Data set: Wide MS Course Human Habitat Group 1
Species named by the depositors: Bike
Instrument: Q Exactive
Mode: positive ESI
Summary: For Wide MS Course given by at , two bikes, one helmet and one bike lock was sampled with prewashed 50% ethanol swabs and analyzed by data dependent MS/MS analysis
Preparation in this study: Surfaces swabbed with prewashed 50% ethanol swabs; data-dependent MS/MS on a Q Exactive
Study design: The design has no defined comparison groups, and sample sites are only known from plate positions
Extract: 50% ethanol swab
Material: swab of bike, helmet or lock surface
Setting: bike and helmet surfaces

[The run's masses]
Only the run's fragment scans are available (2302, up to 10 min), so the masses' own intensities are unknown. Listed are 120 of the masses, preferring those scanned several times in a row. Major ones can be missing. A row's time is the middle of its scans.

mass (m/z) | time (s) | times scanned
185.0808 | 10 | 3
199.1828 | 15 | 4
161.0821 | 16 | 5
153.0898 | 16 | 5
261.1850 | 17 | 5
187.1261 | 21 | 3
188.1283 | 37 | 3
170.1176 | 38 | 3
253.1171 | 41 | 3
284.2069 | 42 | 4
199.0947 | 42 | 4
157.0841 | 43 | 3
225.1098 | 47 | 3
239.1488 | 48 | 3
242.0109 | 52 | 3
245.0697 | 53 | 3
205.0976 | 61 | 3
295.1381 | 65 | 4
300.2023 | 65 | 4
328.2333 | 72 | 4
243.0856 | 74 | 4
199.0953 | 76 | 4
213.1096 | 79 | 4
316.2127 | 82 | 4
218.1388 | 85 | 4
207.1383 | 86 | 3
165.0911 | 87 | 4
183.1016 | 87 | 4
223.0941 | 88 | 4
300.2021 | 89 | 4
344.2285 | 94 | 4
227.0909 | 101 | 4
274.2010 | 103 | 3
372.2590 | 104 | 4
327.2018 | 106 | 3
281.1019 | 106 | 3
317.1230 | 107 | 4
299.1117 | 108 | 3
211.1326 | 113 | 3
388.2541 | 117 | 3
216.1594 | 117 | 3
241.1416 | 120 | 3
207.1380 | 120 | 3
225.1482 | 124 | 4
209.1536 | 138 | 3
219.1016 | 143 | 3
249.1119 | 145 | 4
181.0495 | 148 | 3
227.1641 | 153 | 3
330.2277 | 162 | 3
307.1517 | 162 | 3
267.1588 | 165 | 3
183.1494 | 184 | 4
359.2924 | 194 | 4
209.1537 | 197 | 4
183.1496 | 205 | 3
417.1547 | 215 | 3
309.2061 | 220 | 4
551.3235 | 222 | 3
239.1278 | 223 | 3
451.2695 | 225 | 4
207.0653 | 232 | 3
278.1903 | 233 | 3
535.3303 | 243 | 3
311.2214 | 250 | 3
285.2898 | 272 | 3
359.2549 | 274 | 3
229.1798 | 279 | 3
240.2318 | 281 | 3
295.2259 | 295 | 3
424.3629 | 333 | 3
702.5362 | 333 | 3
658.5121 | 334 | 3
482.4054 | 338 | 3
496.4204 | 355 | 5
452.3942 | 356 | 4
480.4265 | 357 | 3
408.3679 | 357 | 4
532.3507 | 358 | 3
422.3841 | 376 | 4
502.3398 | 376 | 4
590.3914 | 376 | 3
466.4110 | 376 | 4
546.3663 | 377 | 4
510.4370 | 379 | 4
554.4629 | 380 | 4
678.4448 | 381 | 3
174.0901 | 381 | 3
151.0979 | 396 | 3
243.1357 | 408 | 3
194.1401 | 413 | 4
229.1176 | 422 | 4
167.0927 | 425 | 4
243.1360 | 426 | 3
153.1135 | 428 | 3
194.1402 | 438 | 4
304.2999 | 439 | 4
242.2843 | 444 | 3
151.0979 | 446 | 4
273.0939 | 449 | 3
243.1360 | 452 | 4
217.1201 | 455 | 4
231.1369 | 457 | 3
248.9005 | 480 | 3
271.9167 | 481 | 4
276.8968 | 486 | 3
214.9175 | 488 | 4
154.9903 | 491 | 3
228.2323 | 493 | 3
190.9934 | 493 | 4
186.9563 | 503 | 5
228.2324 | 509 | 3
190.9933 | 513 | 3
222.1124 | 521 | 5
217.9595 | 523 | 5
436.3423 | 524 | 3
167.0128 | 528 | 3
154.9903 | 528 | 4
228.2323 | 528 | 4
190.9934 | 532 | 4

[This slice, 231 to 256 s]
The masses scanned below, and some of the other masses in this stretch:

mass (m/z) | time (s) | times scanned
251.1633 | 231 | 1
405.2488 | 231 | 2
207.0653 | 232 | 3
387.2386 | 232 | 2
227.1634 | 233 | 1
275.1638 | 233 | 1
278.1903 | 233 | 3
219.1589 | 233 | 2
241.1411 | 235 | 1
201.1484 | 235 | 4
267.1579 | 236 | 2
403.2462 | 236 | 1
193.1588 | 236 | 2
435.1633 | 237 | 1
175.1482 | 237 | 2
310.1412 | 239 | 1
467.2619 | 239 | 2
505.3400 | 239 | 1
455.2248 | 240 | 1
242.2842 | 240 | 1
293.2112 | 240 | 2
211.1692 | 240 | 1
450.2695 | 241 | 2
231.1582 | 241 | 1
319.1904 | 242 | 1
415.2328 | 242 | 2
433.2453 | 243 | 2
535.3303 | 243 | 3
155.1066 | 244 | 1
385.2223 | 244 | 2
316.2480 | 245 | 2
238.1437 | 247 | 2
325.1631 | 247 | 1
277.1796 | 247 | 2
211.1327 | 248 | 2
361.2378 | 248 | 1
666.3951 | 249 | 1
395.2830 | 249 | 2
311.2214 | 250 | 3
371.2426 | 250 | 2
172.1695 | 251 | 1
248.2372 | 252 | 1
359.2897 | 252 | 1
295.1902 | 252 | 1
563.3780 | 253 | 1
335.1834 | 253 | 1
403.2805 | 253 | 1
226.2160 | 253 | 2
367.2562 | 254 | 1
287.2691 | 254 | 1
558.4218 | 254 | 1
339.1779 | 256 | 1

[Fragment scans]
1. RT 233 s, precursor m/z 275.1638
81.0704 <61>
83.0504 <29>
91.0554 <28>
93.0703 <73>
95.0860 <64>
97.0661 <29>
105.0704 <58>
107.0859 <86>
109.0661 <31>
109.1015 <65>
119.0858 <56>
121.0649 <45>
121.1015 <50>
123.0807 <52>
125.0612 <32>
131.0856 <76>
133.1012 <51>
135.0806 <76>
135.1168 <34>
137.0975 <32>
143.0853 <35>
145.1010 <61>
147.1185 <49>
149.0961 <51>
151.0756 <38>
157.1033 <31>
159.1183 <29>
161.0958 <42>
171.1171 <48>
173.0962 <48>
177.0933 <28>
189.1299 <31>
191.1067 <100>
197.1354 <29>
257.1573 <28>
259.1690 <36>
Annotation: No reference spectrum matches. Candidate ion formulas, none certain: C17H23O3+ 0.89. Under C17H23O3+: assigned product ions: 191.1067 C12H15O2+, 173.0962 C12H13O+, 171.1171 C13H15+, 161.0958 C11H13O+, 151.0756 C9H11O2+, 149.0961 C10H13O+, 145.1010 C11H13+, 143.0853 C11H11+, 135.1168 C10H15+, 135.0806 C9H11O+, 133.1012 C10H13+, 131.0856 C10H11+, 123.0807 C8H11O+, 121.1015 C9H13+, 121.0649 C8H9O+, 119.0858 C9H11+, 109.1015 C8H13+, 107.0859 C8H11+, 105.0704 C8H9+, 95.0860 C7H11+, 93.0703 C7H9+, 81.0704 C6H9+.

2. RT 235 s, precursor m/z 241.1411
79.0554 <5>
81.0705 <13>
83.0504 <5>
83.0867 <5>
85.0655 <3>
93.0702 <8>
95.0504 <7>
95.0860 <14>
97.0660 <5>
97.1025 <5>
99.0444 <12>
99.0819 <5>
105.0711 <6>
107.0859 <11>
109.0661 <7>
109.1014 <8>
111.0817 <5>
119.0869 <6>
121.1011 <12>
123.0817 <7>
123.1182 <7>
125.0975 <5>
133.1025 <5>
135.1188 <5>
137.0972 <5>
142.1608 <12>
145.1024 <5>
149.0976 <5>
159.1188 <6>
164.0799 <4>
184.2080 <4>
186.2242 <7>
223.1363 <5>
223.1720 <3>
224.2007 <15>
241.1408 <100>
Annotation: Ion formula C11H22NaO4+; adduct and structure open. This ion alone may not settle the call.

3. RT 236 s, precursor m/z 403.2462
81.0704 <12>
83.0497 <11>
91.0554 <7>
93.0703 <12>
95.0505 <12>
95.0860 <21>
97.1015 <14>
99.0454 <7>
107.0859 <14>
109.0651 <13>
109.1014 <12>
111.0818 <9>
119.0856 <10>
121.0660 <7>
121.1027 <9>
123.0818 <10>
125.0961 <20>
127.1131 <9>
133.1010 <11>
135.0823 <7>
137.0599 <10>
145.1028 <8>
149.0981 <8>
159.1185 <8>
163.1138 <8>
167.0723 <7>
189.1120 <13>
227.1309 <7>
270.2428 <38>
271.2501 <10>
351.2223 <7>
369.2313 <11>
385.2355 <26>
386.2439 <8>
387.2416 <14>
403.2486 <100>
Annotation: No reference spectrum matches. No formula scored well. Neutral losses: H2O to 385.2355. Low-mass fragments fit 133.1010 C10H13+, 119.0856 C9H11+, 109.1014 C8H13+, 109.0651 C7H9O+, 107.0859 C8H11+, 97.1015 C7H13+, 95.0860 C7H11+, 93.0703 C7H9+, 83.0497 C5H7O+, 81.0704 C6H9+.

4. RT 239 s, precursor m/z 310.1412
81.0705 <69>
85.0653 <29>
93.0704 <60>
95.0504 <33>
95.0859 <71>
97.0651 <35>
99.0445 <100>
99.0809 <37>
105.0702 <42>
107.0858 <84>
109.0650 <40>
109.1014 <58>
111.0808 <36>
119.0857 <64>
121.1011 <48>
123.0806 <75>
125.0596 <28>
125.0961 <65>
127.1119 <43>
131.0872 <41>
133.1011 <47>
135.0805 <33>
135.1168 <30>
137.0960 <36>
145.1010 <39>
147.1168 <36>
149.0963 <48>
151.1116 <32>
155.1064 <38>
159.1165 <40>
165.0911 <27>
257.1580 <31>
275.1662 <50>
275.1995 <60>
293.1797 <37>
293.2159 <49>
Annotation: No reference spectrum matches. No formula scored well. Low-mass fragments fit 159.1165 C12H15+, 149.0963 C10H13O+, 147.1168 C11H15+, 145.1010 C11H13+, 135.1168 C10H15+, 133.1011 C10H13+, 127.1119 C8H15O+, 123.0806 C8H11O+, 121.1011 C9H13+, 119.0857 C9H11+, 111.0808 C7H11O+, 109.1014 C8H13+, 109.0650 C7H9O+, 107.0858 C8H11+, 105.0702 C8H9+, 99.0809 C6H11O+, 99.0445 C5H7O2+, 97.0651 C6H9O+, 95.0859 C7H11+, 93.0704 C7H9+, 85.0653 C5H9O+, 81.0705 C6H9+.

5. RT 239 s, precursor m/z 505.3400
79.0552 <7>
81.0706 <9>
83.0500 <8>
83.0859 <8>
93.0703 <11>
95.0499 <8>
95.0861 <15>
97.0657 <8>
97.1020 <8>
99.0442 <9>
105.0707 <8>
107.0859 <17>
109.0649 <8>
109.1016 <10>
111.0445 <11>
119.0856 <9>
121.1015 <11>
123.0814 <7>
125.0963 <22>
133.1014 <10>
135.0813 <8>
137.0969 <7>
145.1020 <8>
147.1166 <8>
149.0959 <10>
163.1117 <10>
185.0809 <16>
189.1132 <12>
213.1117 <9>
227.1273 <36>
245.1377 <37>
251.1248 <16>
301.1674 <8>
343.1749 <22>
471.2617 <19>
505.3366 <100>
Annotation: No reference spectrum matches. No formula scored well. Low-mass fragments fit 147.1166 C11H15+, 145.1020 C11H13+, 137.0969 C9H13O+, 135.0813 C9H11O+, 133.1014 C10H13+, 125.0963 C8H13O+, 123.0814 C8H11O+, 121.1015 C9H13+, 119.0856 C9H11+, 111.0445 C6H7O2+, 109.1016 C8H13+, 109.0649 C7H9O+, 107.0859 C8H11+, 105.0707 C8H9+, 99.0442 C5H7O2+, 97.1020 C7H13+, 97.0657 C6H9O+, 95.0861 C7H11+, 95.0499 C6H7O+, 93.0703 C7H9+, 83.0859 C6H11+, 83.0500 C5H7O+, 81.0706 C6H9+.

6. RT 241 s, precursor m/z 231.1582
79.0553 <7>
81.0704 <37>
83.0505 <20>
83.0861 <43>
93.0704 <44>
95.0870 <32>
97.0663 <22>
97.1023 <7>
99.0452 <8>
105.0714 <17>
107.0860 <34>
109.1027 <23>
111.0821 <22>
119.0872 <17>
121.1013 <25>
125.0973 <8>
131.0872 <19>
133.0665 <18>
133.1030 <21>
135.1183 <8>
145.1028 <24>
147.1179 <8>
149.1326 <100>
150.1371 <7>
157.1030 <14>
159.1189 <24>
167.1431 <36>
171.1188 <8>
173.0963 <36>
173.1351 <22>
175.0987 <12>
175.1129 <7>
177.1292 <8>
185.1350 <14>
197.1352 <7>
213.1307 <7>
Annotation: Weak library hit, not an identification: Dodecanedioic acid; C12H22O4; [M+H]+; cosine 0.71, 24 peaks. Candidate ion formulas, none certain: C12H23O4+ 0.19. Neutral losses: CH2O2 + H2O to 167.1431. Low-mass fragments fit 83.0861 C6H11+, 81.0704 C6H9+.

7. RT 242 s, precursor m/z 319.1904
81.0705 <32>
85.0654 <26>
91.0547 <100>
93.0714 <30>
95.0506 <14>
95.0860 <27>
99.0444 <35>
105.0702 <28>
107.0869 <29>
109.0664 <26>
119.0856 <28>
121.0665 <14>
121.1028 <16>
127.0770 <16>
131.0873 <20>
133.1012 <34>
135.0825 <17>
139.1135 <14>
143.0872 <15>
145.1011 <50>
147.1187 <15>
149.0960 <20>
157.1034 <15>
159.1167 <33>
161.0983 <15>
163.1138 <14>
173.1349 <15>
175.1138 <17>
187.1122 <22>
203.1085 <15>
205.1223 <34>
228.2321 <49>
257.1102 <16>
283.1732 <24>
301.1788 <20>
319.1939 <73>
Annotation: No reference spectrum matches. No formula scored well. Low-mass fragments fit 159.1167 C12H15+, 145.1011 C11H13+, 133.1012 C10H13+, 119.0856 C9H11+, 105.0702 C8H9+, 99.0444 C5H7O2+, 95.0860 C7H11+, 91.0547 C7H7+, 85.0654 C5H9O+, 81.0705 C6H9+. Possible markers: 91.0547 (benzyl or tropylium).

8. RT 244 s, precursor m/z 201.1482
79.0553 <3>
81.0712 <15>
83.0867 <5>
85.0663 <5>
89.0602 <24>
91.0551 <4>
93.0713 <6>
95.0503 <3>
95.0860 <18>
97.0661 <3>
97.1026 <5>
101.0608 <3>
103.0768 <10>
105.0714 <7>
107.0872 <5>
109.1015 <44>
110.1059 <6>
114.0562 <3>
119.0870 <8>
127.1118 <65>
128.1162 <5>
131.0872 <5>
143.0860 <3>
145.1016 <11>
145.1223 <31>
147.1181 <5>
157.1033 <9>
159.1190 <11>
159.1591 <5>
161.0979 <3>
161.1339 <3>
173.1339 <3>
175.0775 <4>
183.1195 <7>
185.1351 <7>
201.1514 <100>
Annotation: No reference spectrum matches. Candidate ion formulas, none certain: C11H21O3+ 0.46. Low-mass fragments fit 109.1015 C8H13+, 95.0860 C7H11+, 89.0602 C4H9O2+. Possible markers: 89.0602 (polyethylene glycol unit).

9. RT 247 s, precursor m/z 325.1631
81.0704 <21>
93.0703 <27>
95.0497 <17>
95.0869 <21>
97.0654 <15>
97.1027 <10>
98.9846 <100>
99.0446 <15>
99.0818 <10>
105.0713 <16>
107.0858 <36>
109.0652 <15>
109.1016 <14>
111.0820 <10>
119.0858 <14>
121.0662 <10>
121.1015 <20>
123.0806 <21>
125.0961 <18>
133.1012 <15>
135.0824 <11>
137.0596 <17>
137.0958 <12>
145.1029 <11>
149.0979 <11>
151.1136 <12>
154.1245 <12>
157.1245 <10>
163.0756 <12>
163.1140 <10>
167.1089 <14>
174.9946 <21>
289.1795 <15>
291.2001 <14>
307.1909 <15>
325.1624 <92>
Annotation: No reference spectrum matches. Candidate ion formulas, none certain: C11H26N4O5P+ 0.12. Low-mass fragments fit 133.1012 C10H13+, 123.0806 C8H11O+, 121.1015 C9H13+, 119.0858 C9H11+, 109.1016 C8H13+, 109.0652 C7H9O+, 107.0858 C8H11+, 99.0446 C5H7O2+, 97.0654 C6H9O+, 95.0497 C6H7O+, 93.0703 C7H9+, 81.0704 C6H9+.

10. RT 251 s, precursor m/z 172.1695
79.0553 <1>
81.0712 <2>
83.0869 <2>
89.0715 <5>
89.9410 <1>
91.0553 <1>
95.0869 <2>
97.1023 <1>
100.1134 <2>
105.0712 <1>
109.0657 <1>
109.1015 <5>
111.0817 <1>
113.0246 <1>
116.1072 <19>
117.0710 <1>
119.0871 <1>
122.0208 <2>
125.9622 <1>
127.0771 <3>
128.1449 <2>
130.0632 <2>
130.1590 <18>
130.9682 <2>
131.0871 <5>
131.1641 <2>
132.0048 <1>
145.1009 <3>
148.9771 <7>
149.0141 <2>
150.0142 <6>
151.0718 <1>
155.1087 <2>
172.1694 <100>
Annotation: C10H22NO+; most likely C10H21NO as [M+H]+. No structure assigned. This scan alone may not settle the call.
Fragment ions:
  172.1694: C10H22NO+ precursor
  130.1590: C8H20N+ (C2H2O lost)
  116.1072: C6H14NO+ (C4H8 lost)
  109.1015: C8H13+
  79.0553: C6H7+

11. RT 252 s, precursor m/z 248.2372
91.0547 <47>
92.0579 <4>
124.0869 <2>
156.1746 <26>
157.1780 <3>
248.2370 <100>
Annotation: C17H30N+; most likely C17H30N as [M]+. No structure assigned.
Fragment ions:
  248.2370: C17H30N+ precursor
  156.1746: C10H22N+ (C7H8 lost)
  91.0547: C7H7+ (C10H23N lost)
Structure candidates for C17H30N [M]+, most likely first:
  20% Benzyl-dimethyl-octylammonium, CCCCCCCC[N+](C)(C)Cc1ccccc1
  80% something else

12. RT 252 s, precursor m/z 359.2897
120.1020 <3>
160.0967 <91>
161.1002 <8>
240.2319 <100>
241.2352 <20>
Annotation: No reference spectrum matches. Candidate ion formulas, none certain: C19H39N2O4+ 0.71. Top candidate: [M+H]+ of C19H38N2O4. Under C19H39N2O4+: peaks explained: 240.2319 C15H30NO+, 160.0967 C7H14NO3+.

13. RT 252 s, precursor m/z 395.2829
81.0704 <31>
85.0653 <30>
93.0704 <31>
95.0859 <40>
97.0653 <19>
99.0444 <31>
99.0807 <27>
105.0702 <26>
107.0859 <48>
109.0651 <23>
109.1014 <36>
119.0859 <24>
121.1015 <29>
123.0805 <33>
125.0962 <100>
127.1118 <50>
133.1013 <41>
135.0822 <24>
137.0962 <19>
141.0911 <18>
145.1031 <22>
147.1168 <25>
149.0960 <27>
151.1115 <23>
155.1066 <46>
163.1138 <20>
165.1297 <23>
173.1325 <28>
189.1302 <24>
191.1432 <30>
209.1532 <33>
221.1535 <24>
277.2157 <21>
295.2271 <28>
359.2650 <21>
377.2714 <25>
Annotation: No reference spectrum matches. Candidate ion formulas, none certain: C20H43O5S+ 0.54. Top candidate: [M+H]+ of C20H42O5S. Under C20H43O5S+: assigned product ions: 377.2714 C20H41O4S+, 295.2271 C18H31O3+, 277.2157 C18H29O2+, 209.1532 C13H21O2+, 191.1432 C13H19O+, 189.1302 C10H21OS+, 173.1325 C13H17+, 155.1066 C9H15O2+, 151.1115 C10H15O+, 149.0960 C10H13O+, 147.1168 C11H15+, 141.0911 C8H13O2+, 137.0962 C9H13O+, 133.1013 C10H13+, 127.1118 C8H15O+, 125.0962 C8H13O+, 123.0805 C8H11O+, 121.1015 C9H13+, 119.0859 C9H11+, 109.1014 C8H13+, 109.0651 C7H9O+, 107.0859 C8H11+, 105.0702 C8H9+, 99.0807 C6H11O+, 99.0444 C5H7O2+, 97.0653 C6H9O+, 95.0859 C7H11+, 93.0704 C7H9+, 85.0653 C5H9O+, 81.0704 C6H9+.

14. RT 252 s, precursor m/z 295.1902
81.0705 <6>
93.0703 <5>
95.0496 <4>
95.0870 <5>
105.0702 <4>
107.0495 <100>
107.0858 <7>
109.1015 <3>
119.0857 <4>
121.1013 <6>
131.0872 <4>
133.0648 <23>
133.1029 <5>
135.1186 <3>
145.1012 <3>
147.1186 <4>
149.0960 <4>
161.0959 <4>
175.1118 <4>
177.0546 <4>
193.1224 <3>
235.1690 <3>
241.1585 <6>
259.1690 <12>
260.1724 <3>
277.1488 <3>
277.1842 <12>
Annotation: C17H27O4+; most likely C17H26O4 as [M+H]+. No structure assigned.
Fragment ions:
  259.1690: C17H23O2+ (2 H2O lost)
  241.1585: C17H21O+ (3 H2O lost)
  161.0959: C11H13O+ (C6H14O3 lost)
  149.0960: C10H13O+ (C7H14O3 lost)
  133.0648: C9H9O+ (C8H18O3 lost)
  121.1013: C9H13+ (C8H14O4 lost)
  107.0858: C8H11+ (C9H16O4 lost)
  107.0495: C7H7O+ (C10H20O3 lost)
  105.0702: C8H9+ (C9H18O4 lost)
  95.0496: C6H7O+
  93.0703: C7H9+
  81.0705: C6H9+

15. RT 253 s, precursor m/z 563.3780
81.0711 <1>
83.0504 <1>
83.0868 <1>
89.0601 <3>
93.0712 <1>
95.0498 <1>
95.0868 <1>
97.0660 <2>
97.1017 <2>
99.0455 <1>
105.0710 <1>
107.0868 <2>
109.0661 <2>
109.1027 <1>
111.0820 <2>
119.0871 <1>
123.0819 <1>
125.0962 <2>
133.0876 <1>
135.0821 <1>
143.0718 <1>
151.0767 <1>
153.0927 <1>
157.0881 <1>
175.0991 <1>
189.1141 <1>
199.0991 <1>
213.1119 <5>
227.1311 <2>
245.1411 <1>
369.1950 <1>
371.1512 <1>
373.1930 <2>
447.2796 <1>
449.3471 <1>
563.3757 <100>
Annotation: Tentative composition C27H56NaO10+. This ion alone may not settle the call.

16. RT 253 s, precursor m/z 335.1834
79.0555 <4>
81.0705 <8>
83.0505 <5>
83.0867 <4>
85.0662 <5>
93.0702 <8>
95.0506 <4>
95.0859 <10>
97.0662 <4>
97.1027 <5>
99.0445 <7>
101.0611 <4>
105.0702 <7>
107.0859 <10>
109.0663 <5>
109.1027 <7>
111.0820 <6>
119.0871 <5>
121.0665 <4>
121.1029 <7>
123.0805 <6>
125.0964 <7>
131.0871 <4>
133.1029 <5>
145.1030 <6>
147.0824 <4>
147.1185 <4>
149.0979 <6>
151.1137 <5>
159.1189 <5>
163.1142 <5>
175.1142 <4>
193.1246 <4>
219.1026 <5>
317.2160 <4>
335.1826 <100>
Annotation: Tentative composition C17H28NaO5+. This ion alone may not settle the call.

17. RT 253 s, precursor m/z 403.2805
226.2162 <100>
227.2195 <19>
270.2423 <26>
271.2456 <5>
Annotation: Tentative composition C20H39N2O6+. Likely class: Carboxylic acids and derivatives.
Fragment ions:
  270.2423: C16H32NO2+ (C4H7NO4 lost)
  226.2162: C14H28NO+ (C6H11NO5 lost)
Structure candidates for C20H38N2O6 [M+H]+, most likely first:
  28% CCCCCCCCCCCC(=O)N(CCO)CCN(CC(=O)O)CC(=O)O
  10% CCCCCCCCCCCC(=O)NCCN(CCOCC(=O)O)CC(=O)O
  62% something else

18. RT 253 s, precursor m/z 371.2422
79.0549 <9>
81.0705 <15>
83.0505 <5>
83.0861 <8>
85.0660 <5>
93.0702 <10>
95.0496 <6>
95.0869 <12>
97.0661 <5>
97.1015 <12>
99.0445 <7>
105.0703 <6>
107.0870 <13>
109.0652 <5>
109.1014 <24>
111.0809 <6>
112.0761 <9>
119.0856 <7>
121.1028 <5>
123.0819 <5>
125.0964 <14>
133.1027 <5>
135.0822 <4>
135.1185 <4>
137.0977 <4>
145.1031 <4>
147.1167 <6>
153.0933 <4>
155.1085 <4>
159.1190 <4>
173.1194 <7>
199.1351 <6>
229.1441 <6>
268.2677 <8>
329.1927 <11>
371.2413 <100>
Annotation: Tentative composition C18H36NaO6+. This scan alone may not settle the call.
Fragment ions:
  371.2413: C18H36NaO6+ precursor
  329.1927: C15H30NaO6+ (C3H6 lost)
  229.1441: C12H21O4+
  147.1167: C11H15+
  125.0964: C8H13O+
  119.0856: C9H11+
  111.0809: C7H11O+
  109.1014: C8H13+
  109.0652: C7H9O+
  105.0703: C8H9+
  99.0445: C5H7O2+
  97.1015: C7H13+
  95.0496: C6H7O+
  93.0702: C7H9+
  83.0861: C6H11+
  81.0705: C6H9+
  79.0549: C6H7+

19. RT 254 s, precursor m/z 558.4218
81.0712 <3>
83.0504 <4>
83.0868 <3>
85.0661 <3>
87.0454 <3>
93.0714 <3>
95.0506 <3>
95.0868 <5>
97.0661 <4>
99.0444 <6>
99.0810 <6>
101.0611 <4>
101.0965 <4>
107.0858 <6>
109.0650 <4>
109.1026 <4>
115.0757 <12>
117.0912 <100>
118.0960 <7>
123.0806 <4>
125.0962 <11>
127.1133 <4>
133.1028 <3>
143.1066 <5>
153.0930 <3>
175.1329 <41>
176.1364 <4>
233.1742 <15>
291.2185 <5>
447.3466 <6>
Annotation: [M+NH4]+ of C27H56O10, probably PPG (9), CC(O)COC(C)COC(C)COC(C)COC(C)COC(C)COC(C)COC(C)COC(C)CO.
Fragment ions:
  291.2185: C15H31O5+
  233.1742: C12H25O4+
  175.1329: C9H19O3+
  143.1066: C8H15O2+
  125.0962: C8H13O+
  123.0806: C8H11O+
  117.0912: C6H13O2+
  115.0757: C6H11O2+
  107.0858: C8H11+
  101.0965: C6H13O+
  99.0810: C6H11O+
  99.0444: C5H7O2+
Structure candidates for C27H56O10 [M+NH4]+, most likely first:
  82% PPG (9), CC(O)COC(C)COC(C)COC(C)COC(C)COC(C)COC(C)COC(C)COC(C)CO
  18% something else

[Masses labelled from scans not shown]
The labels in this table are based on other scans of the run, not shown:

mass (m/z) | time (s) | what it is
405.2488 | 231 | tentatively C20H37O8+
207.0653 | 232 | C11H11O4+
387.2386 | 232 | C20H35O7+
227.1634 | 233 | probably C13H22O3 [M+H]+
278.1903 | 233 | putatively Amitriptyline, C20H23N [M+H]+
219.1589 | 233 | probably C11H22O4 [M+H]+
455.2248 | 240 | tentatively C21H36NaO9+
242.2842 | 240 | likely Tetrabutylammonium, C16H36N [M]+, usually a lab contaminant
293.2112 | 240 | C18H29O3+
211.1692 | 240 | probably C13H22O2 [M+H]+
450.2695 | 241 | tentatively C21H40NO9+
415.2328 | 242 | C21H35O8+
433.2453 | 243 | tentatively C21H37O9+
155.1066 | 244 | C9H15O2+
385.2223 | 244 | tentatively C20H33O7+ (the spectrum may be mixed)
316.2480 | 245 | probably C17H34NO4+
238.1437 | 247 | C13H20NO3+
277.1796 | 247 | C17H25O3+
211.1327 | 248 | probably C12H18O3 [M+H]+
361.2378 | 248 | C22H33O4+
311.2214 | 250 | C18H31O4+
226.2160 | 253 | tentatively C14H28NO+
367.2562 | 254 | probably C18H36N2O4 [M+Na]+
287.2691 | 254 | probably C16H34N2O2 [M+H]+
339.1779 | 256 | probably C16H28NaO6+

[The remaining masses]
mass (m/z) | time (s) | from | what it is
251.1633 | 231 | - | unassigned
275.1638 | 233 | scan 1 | unassigned
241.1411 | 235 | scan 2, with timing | probably [M+Na]+ of the molecule that gives 219.1589 (C11H22O4)
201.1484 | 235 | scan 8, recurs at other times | unassigned (perhaps background, or a peak's tail)
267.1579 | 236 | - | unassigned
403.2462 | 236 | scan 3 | unassigned
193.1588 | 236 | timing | probably [M+H-H2O]+ of the molecule that gives 211.1692 (C13H22O2)
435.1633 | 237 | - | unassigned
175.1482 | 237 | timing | probably [M+H-2H2O]+ of the molecule that gives 211.1692 (C13H22O2)
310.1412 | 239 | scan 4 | unassigned
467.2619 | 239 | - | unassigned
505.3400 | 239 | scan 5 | unassigned
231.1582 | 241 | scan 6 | unassigned
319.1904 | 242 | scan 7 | unassigned
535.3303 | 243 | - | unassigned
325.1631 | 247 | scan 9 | unassigned
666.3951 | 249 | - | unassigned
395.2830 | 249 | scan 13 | unassigned
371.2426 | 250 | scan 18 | tentatively C18H36NaO6+
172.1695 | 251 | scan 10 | probably C10H21NO [M+H]+
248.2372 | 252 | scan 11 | probably C17H30N [M]+
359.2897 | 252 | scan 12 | unassigned
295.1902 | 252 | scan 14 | probably C17H26O4 [M+H]+
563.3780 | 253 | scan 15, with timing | probably [M+Na]+ of the molecule that gives 558.4218 (likely PPG (9)), usually a lab contaminant
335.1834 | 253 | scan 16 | tentatively C17H28NaO5+
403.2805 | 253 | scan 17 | tentatively C20H39N2O6+
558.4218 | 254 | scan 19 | likely PPG (9), C27H56O10 [M+NH4]+, usually a lab contaminant

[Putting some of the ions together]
- At 233 s, 2 masses probably come from one molecule, C11H22O4: 219.1589 [M+H]+ and 241.1411 [M+Na]+.
- At 240 s, 3 masses probably come from one molecule, C13H22O2: 211.1692 [M+H]+, 193.1588 [M+H-H2O]+ and 175.1482 [M+H-2H2O]+.
- At 254 s, 2 masses probably come from one molecule, likely PPG (9) (C27H56O10), usually a lab contaminant: 558.4218 [M+NH4]+ and 563.3780 [M+Na]+.